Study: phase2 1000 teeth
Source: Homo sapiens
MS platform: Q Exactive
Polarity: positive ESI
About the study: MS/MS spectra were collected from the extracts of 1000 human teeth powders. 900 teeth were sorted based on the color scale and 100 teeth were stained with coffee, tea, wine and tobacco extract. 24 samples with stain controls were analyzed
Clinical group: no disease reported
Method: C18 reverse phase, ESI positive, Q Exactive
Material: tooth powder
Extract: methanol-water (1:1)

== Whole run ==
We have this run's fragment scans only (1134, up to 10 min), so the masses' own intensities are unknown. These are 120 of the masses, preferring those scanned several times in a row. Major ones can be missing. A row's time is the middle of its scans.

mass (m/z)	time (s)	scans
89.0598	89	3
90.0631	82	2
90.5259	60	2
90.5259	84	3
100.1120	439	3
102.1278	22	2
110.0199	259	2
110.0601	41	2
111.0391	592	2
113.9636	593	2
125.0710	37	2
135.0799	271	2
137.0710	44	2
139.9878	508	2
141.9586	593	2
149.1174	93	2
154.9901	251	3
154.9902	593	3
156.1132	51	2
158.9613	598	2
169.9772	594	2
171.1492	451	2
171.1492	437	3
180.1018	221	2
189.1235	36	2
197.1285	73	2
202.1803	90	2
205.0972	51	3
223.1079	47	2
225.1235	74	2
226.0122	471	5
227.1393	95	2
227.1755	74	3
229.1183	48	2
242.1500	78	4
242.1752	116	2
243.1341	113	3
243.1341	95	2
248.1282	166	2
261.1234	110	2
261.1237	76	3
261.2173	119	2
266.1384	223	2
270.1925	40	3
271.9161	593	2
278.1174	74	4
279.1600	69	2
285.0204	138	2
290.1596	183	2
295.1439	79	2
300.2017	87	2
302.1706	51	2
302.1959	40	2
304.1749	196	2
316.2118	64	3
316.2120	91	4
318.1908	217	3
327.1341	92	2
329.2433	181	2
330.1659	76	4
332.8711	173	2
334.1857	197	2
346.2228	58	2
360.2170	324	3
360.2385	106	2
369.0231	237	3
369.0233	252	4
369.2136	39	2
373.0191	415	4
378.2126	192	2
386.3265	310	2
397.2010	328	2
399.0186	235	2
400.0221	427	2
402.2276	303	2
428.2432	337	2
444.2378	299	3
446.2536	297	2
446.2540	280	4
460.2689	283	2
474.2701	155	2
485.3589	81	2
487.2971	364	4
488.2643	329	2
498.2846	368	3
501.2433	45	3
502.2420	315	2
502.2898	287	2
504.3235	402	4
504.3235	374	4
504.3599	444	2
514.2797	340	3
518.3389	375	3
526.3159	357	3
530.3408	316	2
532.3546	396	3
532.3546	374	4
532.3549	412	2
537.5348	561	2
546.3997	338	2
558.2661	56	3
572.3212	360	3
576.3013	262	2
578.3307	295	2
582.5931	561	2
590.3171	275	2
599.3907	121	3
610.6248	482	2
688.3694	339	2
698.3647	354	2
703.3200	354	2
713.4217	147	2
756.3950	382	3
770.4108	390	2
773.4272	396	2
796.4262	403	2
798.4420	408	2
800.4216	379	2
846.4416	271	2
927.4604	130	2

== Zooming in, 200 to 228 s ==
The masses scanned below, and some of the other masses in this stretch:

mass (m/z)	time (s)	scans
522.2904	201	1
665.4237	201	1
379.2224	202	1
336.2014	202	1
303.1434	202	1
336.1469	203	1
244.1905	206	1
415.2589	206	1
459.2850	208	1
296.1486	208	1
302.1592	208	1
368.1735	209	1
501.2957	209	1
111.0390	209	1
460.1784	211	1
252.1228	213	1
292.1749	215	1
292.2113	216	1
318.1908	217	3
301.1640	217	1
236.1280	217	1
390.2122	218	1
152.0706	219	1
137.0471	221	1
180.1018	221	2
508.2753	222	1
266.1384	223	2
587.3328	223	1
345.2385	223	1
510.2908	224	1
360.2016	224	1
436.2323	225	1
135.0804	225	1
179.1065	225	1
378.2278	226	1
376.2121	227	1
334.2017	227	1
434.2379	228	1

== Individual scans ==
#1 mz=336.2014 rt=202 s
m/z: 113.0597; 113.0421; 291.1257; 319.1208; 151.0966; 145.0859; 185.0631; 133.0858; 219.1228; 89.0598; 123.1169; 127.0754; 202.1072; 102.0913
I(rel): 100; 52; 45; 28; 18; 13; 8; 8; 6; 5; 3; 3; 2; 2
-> C15H30NO7+; most likely C15H26O7 as [M+NH4]+. No structure assigned. Estimated probability 0.92.
Assigned peaks:
- 219.1228 C10H19O5+
- 151.0966 C6H15O4+
- 145.0859 C7H13O3+
- 133.0858 C6H13O3+
- 113.0597 C6H9O2+
- 89.0598 C4H9O2+
Chance of each structure for C15H26O7 [M+NH4]+:
- 0.23 C=C(C)C(=O)OCCOCCOCCOCCC(=O)OCC
- 0.77 something else

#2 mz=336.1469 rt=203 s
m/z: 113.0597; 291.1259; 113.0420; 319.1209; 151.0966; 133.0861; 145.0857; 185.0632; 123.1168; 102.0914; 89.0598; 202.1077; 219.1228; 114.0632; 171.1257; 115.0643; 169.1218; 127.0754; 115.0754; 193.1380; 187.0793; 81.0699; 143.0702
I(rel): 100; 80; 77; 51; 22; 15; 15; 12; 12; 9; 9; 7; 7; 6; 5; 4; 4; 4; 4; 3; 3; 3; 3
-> Ion formula probably C14H26NO6S+. Estimated probability 0.84.
Assigned peaks:
- 319.1209 C14H23O6S+ (loss of NH3)
- 291.1259 C13H23O5S+ (loss of CH3NO)
- 219.1228 C10H19O5+
- 202.1077 C9H16NO4+
- 185.0632 C9H13O2S+
- 151.0966 C6H15O4+
- 145.0857 C7H13O3+
- 133.0861 C6H13O3+
- 123.1168 C9H15+
- 113.0597 C6H9O2+
- 113.0420 C6H9S+
- 89.0598 C4H9O2+

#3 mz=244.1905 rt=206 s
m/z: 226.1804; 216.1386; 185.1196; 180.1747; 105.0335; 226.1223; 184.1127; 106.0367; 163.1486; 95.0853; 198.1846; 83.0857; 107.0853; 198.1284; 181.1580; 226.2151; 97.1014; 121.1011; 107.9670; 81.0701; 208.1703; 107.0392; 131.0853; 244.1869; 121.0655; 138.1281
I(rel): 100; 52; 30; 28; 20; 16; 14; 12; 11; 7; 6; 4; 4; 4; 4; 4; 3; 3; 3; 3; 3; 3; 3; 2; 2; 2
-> [M+H]+ of C13H25NO3; a weak lead is N-Undecanoylglycine, CCCCCCCCCCC(=O)NCC(=O)O or something close to it. Estimated probability 0.52. Class: Carboxylic acids and derivatives.
Assigned peaks:
- 226.1804 C13H24NO2+ (loss of H2O)
- 198.1846 C12H24NO+ (loss of CH2O2)
- 180.1747 C12H22N+ (loss of CH2O2 + H2O)
- 163.1486 C12H19+
- 105.0335 C7H5O+
- 95.0853 C7H11+

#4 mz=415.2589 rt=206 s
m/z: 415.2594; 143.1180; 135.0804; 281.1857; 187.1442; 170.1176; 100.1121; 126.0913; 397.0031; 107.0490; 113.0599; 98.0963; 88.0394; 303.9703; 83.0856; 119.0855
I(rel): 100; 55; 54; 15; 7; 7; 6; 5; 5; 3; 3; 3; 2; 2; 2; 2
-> C24H35N2O4+; most likely C24H34N2O4 as [M+H]+. No structure assigned. Estimated probability 0.98.
Assigned peaks:
- 415.2594 C24H35N2O4+ (precursor)
- 281.1857 C15H25N2O3+
- 187.1442 C9H19N2O2+
- 170.1176 C9H16NO2+
- 143.1180 C7H15N2O+
- 135.0804 C9H11O+
- 126.0913 C7H12NO+
- 113.0599 C6H9O2+
- 107.0490 C7H7O+
- 100.1121 C6H14N+
- 98.0963 C6H12N+
- 88.0394 C3H6NO2+
Chance of each structure for C24H34N2O4 [M+H]+:
- 0.18 CC(C)(c1ccc(O)cc1)c1ccc(OCCOC(=O)NCCCCCCN)cc1 (in silico)
- 0.82 something else

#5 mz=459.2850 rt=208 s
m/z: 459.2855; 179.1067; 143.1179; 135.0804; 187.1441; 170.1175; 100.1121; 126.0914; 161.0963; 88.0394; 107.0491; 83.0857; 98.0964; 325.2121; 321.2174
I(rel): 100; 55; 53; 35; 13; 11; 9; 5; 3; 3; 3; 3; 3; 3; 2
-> C26H39N2O5+; most likely C26H38N2O5 as [M+H]+. No structure assigned. Estimated probability 0.98.
Assigned peaks:
- 459.2855 C26H39N2O5+ (precursor)
- 325.2121 C17H29N2O4+
- 321.2174 C18H29N2O3+
- 187.1441 C9H19N2O2+
- 179.1067 C11H15O2+
- 170.1175 C9H16NO2+
- 161.0963 C11H13O+
- 143.1179 C7H15N2O+
- 135.0804 C9H11O+
- 126.0914 C7H12NO+
- 107.0491 C7H7O+
- 100.1121 C6H14N+
- 98.0964 C6H12N+
- 88.0394 C3H6NO2+
- 83.0857 C6H11+
Chance of each structure for C26H38N2O5 [M+H]+:
- 0.20 CC(C)(c1ccc(OCCO)cc1)c1ccc(OCCOC(=O)NCCCCCCN)cc1 (in silico)
- 0.80 something else

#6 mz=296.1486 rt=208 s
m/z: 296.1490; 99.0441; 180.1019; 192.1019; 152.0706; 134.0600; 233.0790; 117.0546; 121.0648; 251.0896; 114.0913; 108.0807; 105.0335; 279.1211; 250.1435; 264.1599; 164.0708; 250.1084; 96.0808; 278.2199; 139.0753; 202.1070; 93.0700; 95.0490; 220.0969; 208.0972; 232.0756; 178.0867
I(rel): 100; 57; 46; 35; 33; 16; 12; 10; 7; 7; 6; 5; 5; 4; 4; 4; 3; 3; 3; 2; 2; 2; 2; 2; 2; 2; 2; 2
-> Ion formula probably C15H22NO5+. Estimated probability 0.53.
Assigned peaks:
- 296.1490 C15H22NO5+ (precursor)
- 250.1435 C14H20NO3+ (loss of CH2O2)
- 250.1084 C13H16NO4+ (loss of C2H6O)
- 192.1019 C11H14NO2+
- 180.1019 C10H14NO2+
- 164.0708 C9H10NO2+
- 152.0706 C8H10NO2+
- 139.0753 C8H11O2+
- 134.0600 C8H8NO+
- 121.0648 C8H9O+
- 117.0546 C5H9O3+
- 114.0913 C6H12NO+
- 108.0807 C7H10N+
- 105.0335 C7H5O+
- 99.0441 C5H7O2+
- 96.0808 C6H10N+

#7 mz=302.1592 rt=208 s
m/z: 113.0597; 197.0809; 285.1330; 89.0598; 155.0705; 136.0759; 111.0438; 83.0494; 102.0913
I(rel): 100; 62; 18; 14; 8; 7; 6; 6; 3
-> C14H24NO6+; most likely C14H20O6 as [M+NH4]+. No structure assigned. Estimated probability 0.89.
Assigned peaks:
- 285.1330 C14H21O6+ (loss of NH3)
- 197.0809 C10H13O4+
- 155.0705 C8H11O3+
- 113.0597 C6H9O2+
- 111.0438 C6H7O2+
- 89.0598 C4H9O2+
- 83.0494 C5H7O+

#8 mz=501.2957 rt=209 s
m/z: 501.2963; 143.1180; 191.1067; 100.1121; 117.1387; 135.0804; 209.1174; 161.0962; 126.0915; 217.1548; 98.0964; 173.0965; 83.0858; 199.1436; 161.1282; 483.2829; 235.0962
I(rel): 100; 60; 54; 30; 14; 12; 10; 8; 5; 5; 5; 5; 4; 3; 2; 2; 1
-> Tentative formulas, best first: C28H41N2O6+, score 0.77. The first would be C28H40N2O6 as [M+H]+. Under C28H41N2O6+: fragments: 217.1548 C10H21N2O3+, 209.1174 C12H17O3+, 199.1436 C10H19N2O2+, 191.1067 C12H15O2+, 173.0965 C12H13O+, 161.0962 C11H13O+, 143.1180 C7H15N2O+, 135.0804 C9H11O+, 126.0915 C7H12NO+, 117.1387 C6H17N2+, 100.1121 C6H14N+, 98.0964 C6H12N+, 83.0858 C6H11+.

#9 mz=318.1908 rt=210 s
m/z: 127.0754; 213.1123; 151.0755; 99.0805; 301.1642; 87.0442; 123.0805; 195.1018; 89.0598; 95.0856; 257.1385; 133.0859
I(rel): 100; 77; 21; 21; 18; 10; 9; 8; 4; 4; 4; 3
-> The ion is C15H28NO6+. Estimated probability 0.95.
Assigned peaks:
- 301.1642 C15H25O6+ (loss of NH3)
- 213.1123 C11H17O4+
- 151.0755 C9H11O2+
- 127.0754 C7H11O2+
- 123.0805 C8H11O+
- 99.0805 C6H11O+
- 87.0442 C4H7O2+

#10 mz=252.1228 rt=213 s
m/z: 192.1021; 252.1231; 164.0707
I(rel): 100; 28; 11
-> C13H18NO4+; most likely C13H17NO4 as [M+H]+. No structure assigned. Estimated probability 0.89.
Assigned peaks:
- 252.1231 C13H18NO4+ (precursor)
- 192.1021 C11H14NO2+ (loss of C2H4O2)
- 164.0707 C9H10NO2+ (loss of C4H8O2)

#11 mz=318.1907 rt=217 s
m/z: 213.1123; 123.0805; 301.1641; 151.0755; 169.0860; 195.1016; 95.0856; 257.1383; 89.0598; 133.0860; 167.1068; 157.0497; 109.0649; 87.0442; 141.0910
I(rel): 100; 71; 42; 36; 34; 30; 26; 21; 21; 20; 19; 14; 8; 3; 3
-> C15H28NO6+; most likely C15H24O6 as [M+NH4]+. No structure assigned. Estimated probability 0.86.
Assigned peaks:
- 301.1641 C15H25O6+ (loss of NH3)
- 257.1383 C13H21O5+ (loss of C2H7NO)
- 213.1123 C11H17O4+
- 169.0860 C9H13O3+
- 167.1068 C10H15O2+
- 157.0497 C7H9O4+
- 151.0755 C9H11O2+
- 133.0860 C6H13O3+
- 123.0805 C8H11O+
- 109.0649 C7H9O+
- 95.0856 C7H11+
- 89.0598 C4H9O2+

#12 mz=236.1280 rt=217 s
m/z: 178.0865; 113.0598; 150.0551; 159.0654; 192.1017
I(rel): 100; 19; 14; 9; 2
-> C13H18NO3+; most likely C13H17NO3 as [M+H]+. No structure assigned. Estimated probability 0.96.
Assigned peaks:
- 178.0865 C10H12NO2+ (loss of C3H6O)
- 150.0551 C8H8NO2+ (loss of C5H10O)
- 113.0598 C6H9O2+
Chance of each structure for C13H17NO3 [M+H]+:
- 0.31 ethyl 4-(3-oxobutylamino)benzoate, CCOC(=O)c1ccc(NCCC(C)=O)cc1
- 0.12 CC(=O)CC(C)NC(C(=O)O)c1ccccc1
- 0.09 N-(4-methoxyphenyl)-5-oxohexanamide, COc1ccc(NC(=O)CCCC(C)=O)cc1
- 0.48 something else

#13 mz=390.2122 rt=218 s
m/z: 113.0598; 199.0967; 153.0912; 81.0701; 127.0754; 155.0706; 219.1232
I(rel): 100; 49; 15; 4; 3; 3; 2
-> C18H32NO8+; most likely C18H28O8 as [M+NH4]+. No structure assigned. Estimated probability 0.99.
Assigned peaks:
- 199.0967 C10H15O4+
- 153.0912 C9H13O2+
- 113.0598 C6H9O2+
Chance of each structure for C18H28O8 [M+NH4]+:
- 0.08 C=C(C)C(=O)OCCOCCOCCOC(=O)C1CCCCC1C(=O)O (in silico)
- 0.08 C=C(C)C(=O)OCCOCCOCCOC(=O)C1CCC(C(=O)O)CC1 (in silico)
- 0.84 something else

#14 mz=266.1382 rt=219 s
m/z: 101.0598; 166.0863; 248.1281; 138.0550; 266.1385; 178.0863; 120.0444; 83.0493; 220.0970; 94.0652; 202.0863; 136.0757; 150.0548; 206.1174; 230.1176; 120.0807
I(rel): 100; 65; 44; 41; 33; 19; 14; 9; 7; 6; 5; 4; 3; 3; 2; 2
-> The ion is C14H20NO4+. Estimated probability 1.00. Class: Benzene and substituted derivatives.
Assigned peaks:
- 266.1385 C14H20NO4+ (precursor)
- 248.1281 C14H18NO3+ (loss of H2O)
- 220.0970 C12H14NO3+ (loss of C2H6O)
- 202.0863 C12H12NO2+
- 178.0863 C10H12NO2+ (loss of C4H8O2)
- 166.0863 C9H12NO2+
- 138.0550 C7H8NO2+
- 136.0757 C8H10NO+
- 120.0444 C7H6NO+
- 101.0598 C5H9O2+
- 94.0652 C6H8N+
- 83.0493 C5H7O+

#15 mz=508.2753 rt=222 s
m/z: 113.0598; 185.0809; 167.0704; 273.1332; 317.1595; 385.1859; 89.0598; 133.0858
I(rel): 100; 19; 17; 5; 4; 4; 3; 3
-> C23H42NO11+; most likely C23H38O11 as [M+NH4]+. No structure assigned. Estimated probability 0.85.
Assigned peaks:
- 317.1595 C15H25O7+
- 273.1332 C13H21O6+
- 185.0809 C9H13O4+
- 167.0704 C9H11O3+
- 113.0598 C6H9O2+

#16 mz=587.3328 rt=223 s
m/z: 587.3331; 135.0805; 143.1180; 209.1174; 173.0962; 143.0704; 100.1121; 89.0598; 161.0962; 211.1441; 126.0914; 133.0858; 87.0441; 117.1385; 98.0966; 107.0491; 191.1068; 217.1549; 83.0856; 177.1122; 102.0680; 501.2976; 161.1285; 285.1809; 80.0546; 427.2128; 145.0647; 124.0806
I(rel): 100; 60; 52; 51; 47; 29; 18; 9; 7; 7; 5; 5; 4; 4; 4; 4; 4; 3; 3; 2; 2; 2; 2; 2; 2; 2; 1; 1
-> By mass alone: 143.1180 C7H15N2O+, 143.0704 C7H11O3+, 135.0805 C9H11O+, 126.0914 C7H12NO+, 117.1385 C6H17N2+, 100.1121 C6H14N+, 98.0966 C6H12N+, 89.0598 C4H9O2+, 87.0441 C4H7O2+, 83.0856 C6H11+. Tentative formulas, best first: C32H47N2O8+, score 0.25.

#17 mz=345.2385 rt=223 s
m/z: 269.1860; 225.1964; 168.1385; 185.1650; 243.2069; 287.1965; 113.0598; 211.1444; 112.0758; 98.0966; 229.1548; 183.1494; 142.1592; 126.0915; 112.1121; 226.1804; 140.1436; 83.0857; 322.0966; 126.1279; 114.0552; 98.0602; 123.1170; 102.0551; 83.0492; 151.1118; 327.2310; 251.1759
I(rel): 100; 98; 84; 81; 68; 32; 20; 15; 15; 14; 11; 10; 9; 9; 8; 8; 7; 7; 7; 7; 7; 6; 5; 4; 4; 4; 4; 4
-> C17H33N2O5+; most likely C17H32N2O5 as [M+H]+. No structure assigned. Estimated probability 0.84.
Assigned peaks:
- 287.1965 C14H27N2O4+ (loss of C3H6O)
- 269.1860 C14H25N2O3+ (loss of C3H8O2)
- 243.2069 C13H27N2O2+
- 229.1548 C11H21N2O3+
- 226.1804 C13H24NO2+
- 225.1964 C13H25N2O+
- 211.1444 C11H19N2O2+
- 185.1650 C10H21N2O+
- 183.1494 C10H19N2O+
- 168.1385 C10H18NO+
- 151.1118 C10H15O+
- 142.1592 C9H20N+
- 140.1436 C9H18N+
- 126.1279 C8H16N+
- 126.0915 C7H12NO+
- 123.1170 C9H15+
- 114.0552 C5H8NO2+
- 113.0598 C6H9O2+
- 112.1121 C7H14N+
- 112.0758 C6H10NO+
- 102.0551 C4H8NO2+
- 98.0966 C6H12N+
- 98.0602 C5H8NO+
- 83.0857 C6H11+
- 83.0492 C5H7O+

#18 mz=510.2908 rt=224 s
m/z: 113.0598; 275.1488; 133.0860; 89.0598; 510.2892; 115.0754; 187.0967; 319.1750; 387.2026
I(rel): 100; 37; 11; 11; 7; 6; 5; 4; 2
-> C23H44NO11+; most likely C23H40O11 as [M+NH4]+. No structure assigned. Estimated probability 0.75.
Assigned peaks:
- 510.2892 C23H44NO11+ (precursor)
- 275.1488 C13H23O6+
- 187.0967 C9H15O4+
- 133.0860 C6H13O3+
- 115.0754 C6H11O2+
- 113.0598 C6H9O2+
- 89.0598 C4H9O2+

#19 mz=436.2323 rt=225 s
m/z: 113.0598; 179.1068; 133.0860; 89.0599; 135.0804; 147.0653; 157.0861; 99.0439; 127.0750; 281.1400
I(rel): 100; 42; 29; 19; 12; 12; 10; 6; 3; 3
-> Ion formula probably C23H34NO7+. This ion alone may not settle the call. Estimated probability 0.77.
Assigned peaks:
- 179.1068 C11H15O2+
- 157.0861 C8H13O3+
- 147.0653 C6H11O4+
- 135.0804 C9H11O+
- 133.0860 C6H13O3+
- 113.0598 C6H9O2+
- 99.0439 C5H7O2+
- 89.0599 C4H9O2+

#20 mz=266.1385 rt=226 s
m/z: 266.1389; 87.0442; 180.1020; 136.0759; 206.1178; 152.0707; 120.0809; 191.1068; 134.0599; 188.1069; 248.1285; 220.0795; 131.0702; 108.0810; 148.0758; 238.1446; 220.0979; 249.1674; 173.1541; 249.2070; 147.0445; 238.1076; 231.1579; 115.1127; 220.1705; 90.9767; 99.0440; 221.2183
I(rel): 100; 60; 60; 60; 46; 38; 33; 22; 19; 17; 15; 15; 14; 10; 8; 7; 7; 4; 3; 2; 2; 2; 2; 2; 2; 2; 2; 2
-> The ion is C14H20NO4+. Estimated probability 0.99.
Assigned peaks:
- 266.1389 C14H20NO4+ (precursor)
- 248.1285 C14H18NO3+ (loss of H2O)
- 238.1446 C13H20NO3+ (loss of CO)
- 220.0979 C12H14NO3+ (loss of C2H6O)
- 206.1178 C12H16NO2+ (loss of C2H4O2)
- 191.1068 C12H15O2+ (loss of C2H5NO2)
- 188.1069 C12H14NO+ (loss of C2H6O3)
- 180.1020 C10H14NO2+ (loss of C4H6O2)
- 152.0707 C8H10NO2+
- 148.0758 C9H10NO+
- 136.0759 C8H10NO+
- 134.0599 C8H8NO+
- 131.0702 C6H11O3+
- 120.0809 C8H10N+
- 108.0810 C7H10N+
- 87.0442 C4H7O2+

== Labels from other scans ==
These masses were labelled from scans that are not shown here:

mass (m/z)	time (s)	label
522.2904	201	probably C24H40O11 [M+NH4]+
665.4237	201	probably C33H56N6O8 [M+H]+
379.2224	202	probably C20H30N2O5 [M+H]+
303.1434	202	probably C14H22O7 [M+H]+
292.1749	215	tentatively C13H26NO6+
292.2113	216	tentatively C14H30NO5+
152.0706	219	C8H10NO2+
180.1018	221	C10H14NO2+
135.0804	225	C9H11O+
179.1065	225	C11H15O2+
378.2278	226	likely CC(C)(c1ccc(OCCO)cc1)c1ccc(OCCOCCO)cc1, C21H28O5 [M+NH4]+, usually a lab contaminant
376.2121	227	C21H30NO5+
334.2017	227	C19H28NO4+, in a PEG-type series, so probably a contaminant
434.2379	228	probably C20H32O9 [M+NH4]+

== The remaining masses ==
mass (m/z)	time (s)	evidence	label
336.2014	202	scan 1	probably C15H26O7 [M+NH4]+
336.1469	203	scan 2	tentatively C14H26NO6S+
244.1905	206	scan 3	tentatively N-Undecanoylglycine or an isomer, C13H25NO3 [M+H]+
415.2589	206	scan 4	probably C24H34N2O4 [M+H]+
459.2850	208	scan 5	probably C26H38N2O5 [M+H]+
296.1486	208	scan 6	tentatively C15H22NO5+
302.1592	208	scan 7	probably C14H20O6 [M+NH4]+
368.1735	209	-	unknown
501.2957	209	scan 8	unknown
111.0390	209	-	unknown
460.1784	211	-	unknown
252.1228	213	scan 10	probably C13H17NO4 [M+H]+
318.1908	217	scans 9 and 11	probably C15H24O6 [M+NH4]+
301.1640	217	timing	probably [M+H]+ of the molecule that gives 318.1908 (C15H24O6)
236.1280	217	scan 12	probably C13H17NO3 [M+H]+
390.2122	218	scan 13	probably C18H28O8 [M+NH4]+
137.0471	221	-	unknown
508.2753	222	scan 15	probably C23H38O11 [M+NH4]+
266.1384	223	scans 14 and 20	C14H20NO4+
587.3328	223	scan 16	unknown
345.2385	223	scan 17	probably C17H32N2O5 [M+H]+
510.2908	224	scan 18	probably C23H40O11 [M+NH4]+
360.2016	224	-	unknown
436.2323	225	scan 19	tentatively C23H34NO7+

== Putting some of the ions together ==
- At 217 s, 2 masses probably come from one molecule, C15H24O6: 318.1908 [M+NH4]+ and 301.1640 [M+H]+.